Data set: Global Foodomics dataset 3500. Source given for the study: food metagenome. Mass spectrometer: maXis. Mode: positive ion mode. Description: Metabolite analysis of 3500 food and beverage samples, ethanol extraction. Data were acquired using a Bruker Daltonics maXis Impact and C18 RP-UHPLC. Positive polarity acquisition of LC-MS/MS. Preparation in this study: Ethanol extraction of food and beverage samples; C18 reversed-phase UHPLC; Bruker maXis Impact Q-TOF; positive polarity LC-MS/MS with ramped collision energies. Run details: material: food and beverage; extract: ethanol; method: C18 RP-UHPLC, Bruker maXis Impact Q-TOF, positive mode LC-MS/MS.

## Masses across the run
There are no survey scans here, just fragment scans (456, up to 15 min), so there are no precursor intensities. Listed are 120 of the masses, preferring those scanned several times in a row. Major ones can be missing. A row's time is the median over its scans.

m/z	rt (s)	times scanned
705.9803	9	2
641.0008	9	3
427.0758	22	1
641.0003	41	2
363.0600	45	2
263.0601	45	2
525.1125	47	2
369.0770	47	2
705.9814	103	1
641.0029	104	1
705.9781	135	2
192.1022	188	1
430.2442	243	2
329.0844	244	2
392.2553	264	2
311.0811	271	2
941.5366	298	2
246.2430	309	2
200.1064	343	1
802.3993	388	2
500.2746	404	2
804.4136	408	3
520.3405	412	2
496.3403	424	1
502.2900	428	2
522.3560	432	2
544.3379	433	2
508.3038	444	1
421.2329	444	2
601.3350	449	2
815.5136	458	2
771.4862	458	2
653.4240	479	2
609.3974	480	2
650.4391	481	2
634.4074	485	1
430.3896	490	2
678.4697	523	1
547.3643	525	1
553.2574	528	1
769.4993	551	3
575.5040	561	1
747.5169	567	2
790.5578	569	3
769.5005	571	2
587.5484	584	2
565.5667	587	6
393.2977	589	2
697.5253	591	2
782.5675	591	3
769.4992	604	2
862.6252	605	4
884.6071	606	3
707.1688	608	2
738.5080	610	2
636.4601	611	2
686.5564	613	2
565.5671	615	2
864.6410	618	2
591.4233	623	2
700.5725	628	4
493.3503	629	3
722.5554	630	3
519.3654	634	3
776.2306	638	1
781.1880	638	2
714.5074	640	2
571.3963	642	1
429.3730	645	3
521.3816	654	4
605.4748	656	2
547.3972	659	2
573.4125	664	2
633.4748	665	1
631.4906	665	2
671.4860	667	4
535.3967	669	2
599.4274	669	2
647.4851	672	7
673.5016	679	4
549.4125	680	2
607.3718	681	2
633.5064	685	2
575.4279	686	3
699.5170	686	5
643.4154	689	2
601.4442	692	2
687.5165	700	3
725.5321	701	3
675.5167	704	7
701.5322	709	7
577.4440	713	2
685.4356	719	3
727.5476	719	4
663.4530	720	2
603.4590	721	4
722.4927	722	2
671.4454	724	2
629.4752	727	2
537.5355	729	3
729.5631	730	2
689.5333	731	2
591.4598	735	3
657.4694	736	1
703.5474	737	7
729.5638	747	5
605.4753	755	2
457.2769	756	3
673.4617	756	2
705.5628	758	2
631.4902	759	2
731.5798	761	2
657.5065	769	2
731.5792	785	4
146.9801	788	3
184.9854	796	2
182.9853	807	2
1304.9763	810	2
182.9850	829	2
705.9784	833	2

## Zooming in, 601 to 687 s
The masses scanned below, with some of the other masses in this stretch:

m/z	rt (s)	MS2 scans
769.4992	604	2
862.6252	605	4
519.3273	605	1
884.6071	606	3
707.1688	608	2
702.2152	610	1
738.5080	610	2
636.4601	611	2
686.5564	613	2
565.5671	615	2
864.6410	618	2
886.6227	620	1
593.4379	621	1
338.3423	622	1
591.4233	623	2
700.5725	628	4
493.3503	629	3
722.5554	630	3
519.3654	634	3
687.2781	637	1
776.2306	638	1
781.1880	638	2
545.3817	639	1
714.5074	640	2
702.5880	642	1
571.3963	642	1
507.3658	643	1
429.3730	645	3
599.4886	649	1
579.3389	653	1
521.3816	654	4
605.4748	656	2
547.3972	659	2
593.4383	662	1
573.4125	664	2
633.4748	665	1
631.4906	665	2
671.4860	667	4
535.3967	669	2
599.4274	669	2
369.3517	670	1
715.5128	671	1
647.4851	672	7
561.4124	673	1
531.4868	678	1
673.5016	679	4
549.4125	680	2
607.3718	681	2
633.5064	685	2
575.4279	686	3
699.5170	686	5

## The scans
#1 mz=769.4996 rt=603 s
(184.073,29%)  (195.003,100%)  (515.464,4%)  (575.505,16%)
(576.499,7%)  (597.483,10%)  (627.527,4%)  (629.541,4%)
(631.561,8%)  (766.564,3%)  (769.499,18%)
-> Ion C40H75NaO10P+, likely [M+Na]+ of C40H75O10P; structure open. (p = 0.86). Class: Glycerophospholipids.
Fragment ions: 769.499 = precursor; 575.505 = C37H67O4+; 195.003 = C3H9NaO6P+

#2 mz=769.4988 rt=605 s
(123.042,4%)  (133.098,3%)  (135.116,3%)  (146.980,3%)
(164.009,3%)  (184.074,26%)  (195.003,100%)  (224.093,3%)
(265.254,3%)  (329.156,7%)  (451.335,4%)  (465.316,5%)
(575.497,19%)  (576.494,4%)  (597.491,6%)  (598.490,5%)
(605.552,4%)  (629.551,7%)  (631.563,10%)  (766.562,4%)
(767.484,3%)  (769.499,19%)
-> Ion C40H75NaO10P+, likely [M+Na]+ of C40H75O10P; structure open. (p = 0.83). Class: Glycerophospholipids.
Fragment ions: 769.499 = precursor; 605.552 = C39H73O4+; 329.156 = C14H26NaO7+; 195.003 = C3H9NaO6P+; 123.042 = C5H8NaO2+

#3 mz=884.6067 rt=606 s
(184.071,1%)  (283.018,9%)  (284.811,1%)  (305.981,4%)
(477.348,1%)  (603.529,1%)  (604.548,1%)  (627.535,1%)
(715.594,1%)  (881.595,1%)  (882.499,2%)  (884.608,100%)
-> The ion is C46H87NNaO13+. This ion alone may not settle the call.

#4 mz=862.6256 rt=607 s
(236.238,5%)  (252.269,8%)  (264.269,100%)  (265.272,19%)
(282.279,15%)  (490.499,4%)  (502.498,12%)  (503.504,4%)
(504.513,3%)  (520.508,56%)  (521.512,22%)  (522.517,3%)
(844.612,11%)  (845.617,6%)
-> Hex2Cer 18:1;O2/16:0, C46H87NO13, [M+H]+ (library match). Double-bond positions are not determined. Compound class: dihexosylceramide.
Fragment ions: 844.612 = C46H86NO12+; 520.508 = C34H66NO2+; 504.513 = C34H66NO+; 502.498 = C34H64NO+; 490.499 = C33H64NO+; 282.279 = C18H36NO+; 264.269 = C18H34N+; 252.269 = C17H34N+

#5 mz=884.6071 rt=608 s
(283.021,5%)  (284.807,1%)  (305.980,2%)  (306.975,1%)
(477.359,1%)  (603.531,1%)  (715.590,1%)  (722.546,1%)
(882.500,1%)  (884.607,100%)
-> Elutes with scan 4, and the two masses fit one molecule, C46H87NO13, as [M+H]+ there and [M+Na]+ here. A weak lead: Hex2Cer 34:1;O2, C46H87NO13, [M+Na]+. This ion alone may not settle the call. (p = 0.67).
Fragment ions: 884.607 = precursor; 603.531 = C37H72NaO4+; 477.359 = C29H49O5+

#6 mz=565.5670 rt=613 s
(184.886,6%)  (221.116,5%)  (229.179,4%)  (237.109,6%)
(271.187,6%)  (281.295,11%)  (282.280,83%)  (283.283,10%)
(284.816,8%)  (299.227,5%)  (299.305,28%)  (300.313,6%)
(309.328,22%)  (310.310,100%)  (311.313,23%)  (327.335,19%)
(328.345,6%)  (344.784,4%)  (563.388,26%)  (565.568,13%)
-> Ion formula probably C36H73N2O2+. This spectrum alone may not be enough to confirm it. (p = 0.83).
Chance of each structure for C36H72N2O2 [M+H]+: N-[2-(hexadecanoylamino)ethyl]octadecanamide, CCCCCCCCCCCCCCCCCC(=O)NCCNC(=O)CCCCCCCCCCCCCCC: 11%; CCCCCCCCCCCCCCCC(=O)NCCN(CC)C(=O)CCCCCCCCCCCCCCC (in silico): 5%; other: 84%
Fragment ions: 565.568 = precursor; 310.310 = C20H40NO+; 299.305 = C18H39N2O+; 282.280 = C18H36NO+; 281.295 = C18H37N2+

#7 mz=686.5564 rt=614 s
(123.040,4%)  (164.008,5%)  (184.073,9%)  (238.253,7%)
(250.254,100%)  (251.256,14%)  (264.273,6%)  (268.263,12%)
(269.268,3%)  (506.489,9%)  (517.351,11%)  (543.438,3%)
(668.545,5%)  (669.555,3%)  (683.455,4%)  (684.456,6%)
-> Formula candidates: C39H76NO8+ 0.87. If right, neutral C39H75NO8, [M+H]+. If C39H76NO8+: fragments: 668.545 C39H74NO7+, 268.263 C17H34NO+, 250.254 C17H32N+, 238.253 C16H32N+.

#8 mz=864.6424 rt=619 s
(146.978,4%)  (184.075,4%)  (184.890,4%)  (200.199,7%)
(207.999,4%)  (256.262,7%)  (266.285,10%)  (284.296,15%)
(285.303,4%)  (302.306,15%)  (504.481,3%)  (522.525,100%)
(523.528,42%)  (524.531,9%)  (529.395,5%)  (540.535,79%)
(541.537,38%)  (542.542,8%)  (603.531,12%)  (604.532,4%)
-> A weak lead: Hex2Cer 34:0;O2, C46H89NO13, [M+H]+. (p = 0.62).
Fragment ions: 540.535 = C34H70NO3+; 522.525 = C34H68NO2+; 302.306 = C18H40NO2+; 284.296 = C18H38NO+; 266.285 = C18H36N+; 184.075 = C12H10NO+

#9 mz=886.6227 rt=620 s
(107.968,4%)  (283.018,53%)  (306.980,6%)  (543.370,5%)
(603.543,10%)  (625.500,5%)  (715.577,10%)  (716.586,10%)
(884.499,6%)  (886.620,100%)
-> Comes out with scan 8, and together they fit one molecule, C46H89NO13, as [M+H]+ there and [M+Na]+ here. The ion is then C46H89NNaO13+.

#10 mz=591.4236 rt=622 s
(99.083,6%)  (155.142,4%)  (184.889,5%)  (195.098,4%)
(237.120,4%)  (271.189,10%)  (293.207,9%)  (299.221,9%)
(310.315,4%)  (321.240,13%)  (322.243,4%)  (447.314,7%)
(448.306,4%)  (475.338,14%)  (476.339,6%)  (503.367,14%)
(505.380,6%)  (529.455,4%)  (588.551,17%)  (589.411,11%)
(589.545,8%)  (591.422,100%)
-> Ion formula probably C33H60NaO7+. This scan alone may not settle the call.

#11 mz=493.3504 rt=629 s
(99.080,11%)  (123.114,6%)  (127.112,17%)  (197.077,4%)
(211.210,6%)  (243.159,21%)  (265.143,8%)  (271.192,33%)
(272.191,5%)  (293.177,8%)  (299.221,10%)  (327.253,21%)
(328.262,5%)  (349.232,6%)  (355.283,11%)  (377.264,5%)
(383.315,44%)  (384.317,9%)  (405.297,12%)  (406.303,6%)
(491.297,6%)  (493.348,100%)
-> Ion C27H50NaO6+, likely [M+Na]+ of C27H50O6; structure open. (p = 0.93). Class: Glycerolipids.
Fragment ions: 493.348 = precursor; 405.297 = C23H42NaO4+; 383.315 = C23H43O4+; 355.283 = C19H40NaO4+; 327.253 = C19H35O4+; 299.221 = C17H31O4+; 265.143 = C15H21O4+; 243.159 = C13H23O4+; 127.112 = C8H15O+; 99.080 = C6H11O+

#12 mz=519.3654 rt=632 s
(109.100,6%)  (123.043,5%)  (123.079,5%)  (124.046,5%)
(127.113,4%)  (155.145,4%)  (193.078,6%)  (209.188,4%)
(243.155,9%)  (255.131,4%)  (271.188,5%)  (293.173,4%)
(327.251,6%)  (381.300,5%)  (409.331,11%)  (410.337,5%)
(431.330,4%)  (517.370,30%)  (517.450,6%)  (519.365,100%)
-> Ion formula probably C29H52NaO6+. This scan alone may not settle the call.

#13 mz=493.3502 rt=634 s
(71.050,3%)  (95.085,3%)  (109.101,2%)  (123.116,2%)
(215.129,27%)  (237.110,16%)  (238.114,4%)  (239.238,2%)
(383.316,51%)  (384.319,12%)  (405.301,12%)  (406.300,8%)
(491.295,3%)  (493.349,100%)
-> Ion formula probably C27H50NaO6+.
Fragment ions: 493.349 = precursor; 405.301 = C25H41O4+; 383.316 = C23H43O4+; 239.238 = C16H31O+; 237.110 = C11H18NaO4+; 215.129 = C11H19O4+; 71.050 = C4H7O+

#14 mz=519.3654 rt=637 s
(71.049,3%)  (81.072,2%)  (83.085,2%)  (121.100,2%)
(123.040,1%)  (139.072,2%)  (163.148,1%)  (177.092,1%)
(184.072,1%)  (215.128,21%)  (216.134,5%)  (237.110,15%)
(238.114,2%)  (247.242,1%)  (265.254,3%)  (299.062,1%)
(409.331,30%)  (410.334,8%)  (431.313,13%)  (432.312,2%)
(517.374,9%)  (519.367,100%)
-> Ion formula probably C29H52NaO6+.
Fragment ions: 519.367 = precursor; 431.313 = C25H44NaO4+; 409.331 = C25H45O4+; 265.254 = C18H33O+; 247.242 = C18H31+; 237.110 = C11H18NaO4+; 215.128 = C11H19O4+; 177.092 = C11H13O2+; 163.148 = C12H19+; 139.072 = C6H12NaO2+; 121.100 = C9H13+; 83.085 = C6H11+; 71.049 = C4H7O+

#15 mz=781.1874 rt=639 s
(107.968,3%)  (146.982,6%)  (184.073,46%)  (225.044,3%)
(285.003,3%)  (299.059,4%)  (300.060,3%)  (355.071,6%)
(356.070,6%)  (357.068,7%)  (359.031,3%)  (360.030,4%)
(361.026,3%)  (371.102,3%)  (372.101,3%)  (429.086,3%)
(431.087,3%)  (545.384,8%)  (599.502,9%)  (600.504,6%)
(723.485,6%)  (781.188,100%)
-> Reads as siloxane background ion. This scan alone may not settle the call. (p = 0.93)

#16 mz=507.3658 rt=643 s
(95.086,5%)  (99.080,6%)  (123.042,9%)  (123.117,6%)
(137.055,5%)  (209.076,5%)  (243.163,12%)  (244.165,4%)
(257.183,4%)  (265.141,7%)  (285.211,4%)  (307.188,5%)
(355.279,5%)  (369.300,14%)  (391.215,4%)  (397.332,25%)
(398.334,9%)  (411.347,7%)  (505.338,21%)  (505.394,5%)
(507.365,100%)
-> Low-mass fragments fit 123.117 C9H15+, 99.080 C6H11O+, 95.086 C7H11+.

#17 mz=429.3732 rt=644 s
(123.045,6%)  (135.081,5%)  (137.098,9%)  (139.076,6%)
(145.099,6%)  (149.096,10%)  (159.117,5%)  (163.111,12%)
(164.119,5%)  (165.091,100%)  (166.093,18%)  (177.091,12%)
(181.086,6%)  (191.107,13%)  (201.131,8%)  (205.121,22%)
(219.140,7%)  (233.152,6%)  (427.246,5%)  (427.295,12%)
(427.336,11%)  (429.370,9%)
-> The ion is C29H49O2+. (p = 0.96). Class: Prenol lipids. This scan alone may not settle the call.
Chance of each structure for C29H48O2 [M+H]+: Cc1c(C)c2c(c(C)c1O)CCC(C)(C=CCC(C)CCCC(C)CCCC(C)C)O2: 23%; other: 77%
Fragment ions: 429.370 = precursor; 191.107 = C12H15O2+; 177.091 = C11H13O2+; 165.091 = C10H13O2+; 163.111 = C11H15O+; 159.117 = C12H15+; 149.096 = C10H13O+; 135.081 = C9H11O+; 123.045 = C7H7O2+

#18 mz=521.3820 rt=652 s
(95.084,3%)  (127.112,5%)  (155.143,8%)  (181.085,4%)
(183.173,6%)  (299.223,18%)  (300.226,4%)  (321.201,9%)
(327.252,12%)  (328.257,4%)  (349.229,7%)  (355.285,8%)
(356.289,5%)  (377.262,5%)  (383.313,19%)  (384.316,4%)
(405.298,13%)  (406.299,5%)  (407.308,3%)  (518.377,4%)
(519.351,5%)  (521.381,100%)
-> The ion is C29H54NaO6+. This scan alone may not settle the call.

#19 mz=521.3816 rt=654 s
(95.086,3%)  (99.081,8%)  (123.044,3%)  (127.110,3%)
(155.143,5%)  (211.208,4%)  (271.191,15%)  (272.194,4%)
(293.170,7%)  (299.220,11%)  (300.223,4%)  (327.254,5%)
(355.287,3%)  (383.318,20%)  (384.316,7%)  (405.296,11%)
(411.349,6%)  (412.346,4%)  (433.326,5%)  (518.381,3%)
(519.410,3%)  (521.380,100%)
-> The ion is C29H54NaO6+. This scan alone may not settle the call.

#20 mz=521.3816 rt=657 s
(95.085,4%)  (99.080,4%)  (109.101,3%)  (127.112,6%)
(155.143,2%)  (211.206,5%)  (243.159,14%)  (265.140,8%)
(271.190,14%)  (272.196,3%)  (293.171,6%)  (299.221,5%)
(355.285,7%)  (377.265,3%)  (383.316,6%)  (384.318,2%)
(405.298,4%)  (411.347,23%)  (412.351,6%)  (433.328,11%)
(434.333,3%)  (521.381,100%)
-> Ion C29H54NaO6+, likely [M+Na]+ of C29H54O6; structure open. (p = 0.95). Class: Glycerolipids.
Fragment ions: 521.381 = precursor; 433.328 = C25H46NaO4+; 411.347 = C25H47O4+; 405.298 = C23H42NaO4+; 383.316 = C23H43O4+; 377.265 = C21H38NaO4+; 355.285 = C21H39O4+; 299.221 = C17H31O4+; 293.171 = C15H26NaO4+; 271.190 = C15H27O4+; 243.159 = C13H23O4+; 211.206 = C14H27O+; 155.143 = C10H19O+; 127.112 = C8H15O+; 109.101 = C8H13+; 99.080 = C6H11O+; 95.085 = C7H11+

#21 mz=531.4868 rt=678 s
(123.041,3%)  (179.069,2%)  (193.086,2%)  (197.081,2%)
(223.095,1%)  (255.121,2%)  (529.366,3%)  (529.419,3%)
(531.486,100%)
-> The ion is C32H64N2NaO2+. This ion alone may not settle the call.

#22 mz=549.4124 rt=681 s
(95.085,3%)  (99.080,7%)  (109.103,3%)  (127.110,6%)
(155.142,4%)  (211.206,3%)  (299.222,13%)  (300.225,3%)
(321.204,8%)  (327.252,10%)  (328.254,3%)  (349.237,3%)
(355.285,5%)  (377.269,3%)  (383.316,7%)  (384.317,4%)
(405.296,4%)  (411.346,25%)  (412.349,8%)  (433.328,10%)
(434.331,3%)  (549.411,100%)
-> Ion formula probably C31H58NaO6+.
Fragment ions: 433.328 = C25H46NaO4+; 383.316 = C23H43O4+; 355.285 = C21H39O4+; 321.204 = C17H30NaO4+; 299.222 = C17H31O4+; 211.206 = C14H27O+; 99.080 = C6H11O+; 95.085 = C7H11+

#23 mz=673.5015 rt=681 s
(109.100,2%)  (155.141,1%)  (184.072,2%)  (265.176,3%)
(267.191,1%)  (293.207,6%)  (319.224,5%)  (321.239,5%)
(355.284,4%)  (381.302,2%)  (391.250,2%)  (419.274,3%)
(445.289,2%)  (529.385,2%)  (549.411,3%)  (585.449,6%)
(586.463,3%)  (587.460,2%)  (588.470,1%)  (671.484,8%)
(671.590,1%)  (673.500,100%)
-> Ion formula probably C39H70NaO7+. This scan alone may not settle the call.

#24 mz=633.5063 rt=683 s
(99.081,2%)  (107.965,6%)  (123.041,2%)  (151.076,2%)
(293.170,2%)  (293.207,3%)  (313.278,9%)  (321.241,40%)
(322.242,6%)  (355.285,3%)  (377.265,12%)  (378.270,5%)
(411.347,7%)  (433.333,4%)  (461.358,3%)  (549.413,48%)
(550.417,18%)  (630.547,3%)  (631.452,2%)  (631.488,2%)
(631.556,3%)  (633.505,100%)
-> Ion C37H70NaO6+, likely [M+Na]+ of C37H70O6; structure open. (p = 0.70). Class: Glycerolipids. This scan alone may not settle the call.
Fragment ions: 633.505 = precursor; 549.413 = C31H58NaO6+; 411.347 = C25H47O4+; 355.285 = C21H39O4+; 321.241 = C18H34NaO3+; 151.076 = C9H11O2+; 99.081 = C6H11O+

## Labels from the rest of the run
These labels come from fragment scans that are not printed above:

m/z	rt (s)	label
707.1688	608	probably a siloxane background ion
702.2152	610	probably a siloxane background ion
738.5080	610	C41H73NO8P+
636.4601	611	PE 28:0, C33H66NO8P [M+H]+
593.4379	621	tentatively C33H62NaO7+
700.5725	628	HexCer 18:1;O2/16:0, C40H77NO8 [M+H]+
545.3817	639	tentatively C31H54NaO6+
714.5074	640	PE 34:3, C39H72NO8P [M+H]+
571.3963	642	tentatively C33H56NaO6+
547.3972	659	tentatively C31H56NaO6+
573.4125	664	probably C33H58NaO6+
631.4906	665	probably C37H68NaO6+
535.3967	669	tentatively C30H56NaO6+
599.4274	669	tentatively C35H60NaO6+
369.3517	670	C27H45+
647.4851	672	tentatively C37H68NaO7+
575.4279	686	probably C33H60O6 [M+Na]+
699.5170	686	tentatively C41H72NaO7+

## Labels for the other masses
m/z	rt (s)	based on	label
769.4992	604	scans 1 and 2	probably C40H75O10P [M+Na]+
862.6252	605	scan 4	putatively Hex2Cer 18:1;O2/16:0, C46H87NO13 [M+H]+
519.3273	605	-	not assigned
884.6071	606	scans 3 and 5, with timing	probably [M+Na]+ of the molecule that gives 862.6252 (putatively Hex2Cer 18:1;O2/16:0)
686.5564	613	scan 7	not assigned
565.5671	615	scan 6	tentatively C36H73N2O2+
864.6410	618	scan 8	tentatively Hex2Cer 34:0;O2, C46H89NO13 [M+H]+
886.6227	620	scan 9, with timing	probably [M+Na]+ of the molecule that gives 864.6410 (tentatively Hex2Cer 34:0;O2)
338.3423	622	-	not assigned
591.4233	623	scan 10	tentatively C33H60NaO7+
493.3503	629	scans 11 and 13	probably C27H50O6 [M+Na]+
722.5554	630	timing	probably [M+Na]+ of the molecule that gives 700.5725 (HexCer 18:1;O2/16:0)
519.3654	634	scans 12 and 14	tentatively C29H52NaO6+
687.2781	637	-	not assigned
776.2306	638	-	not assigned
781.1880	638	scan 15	probably a siloxane background ion
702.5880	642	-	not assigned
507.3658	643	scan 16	not assigned
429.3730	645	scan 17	probably C29H49O2+
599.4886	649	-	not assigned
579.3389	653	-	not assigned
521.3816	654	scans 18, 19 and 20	probably C29H54O6 [M+Na]+
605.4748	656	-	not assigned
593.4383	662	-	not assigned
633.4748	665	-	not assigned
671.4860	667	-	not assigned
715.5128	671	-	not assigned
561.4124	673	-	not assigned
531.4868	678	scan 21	probably C32H64N2NaO2+
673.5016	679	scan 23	tentatively C39H70NaO7+
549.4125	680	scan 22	tentatively C31H58NaO6+
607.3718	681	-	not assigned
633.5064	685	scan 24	probably C37H70O6 [M+Na]+

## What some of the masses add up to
- At 605 s, 2 masses probably come from one molecule, putatively Hex2Cer 18:1;O2/16:0 (C46H87NO13): 862.6252 [M+H]+ and 884.6071 [M+Na]+.
- At 618 s, 2 masses probably come from one molecule, tentatively Hex2Cer 34:0;O2 (C46H89NO13): 864.6410 [M+H]+ and 886.6227 [M+Na]+.
- At 628 s, 2 masses probably come from one molecule, HexCer 18:1;O2/16:0 (C40H77NO8): 700.5725 [M+H]+ and 722.5554 [M+Na]+.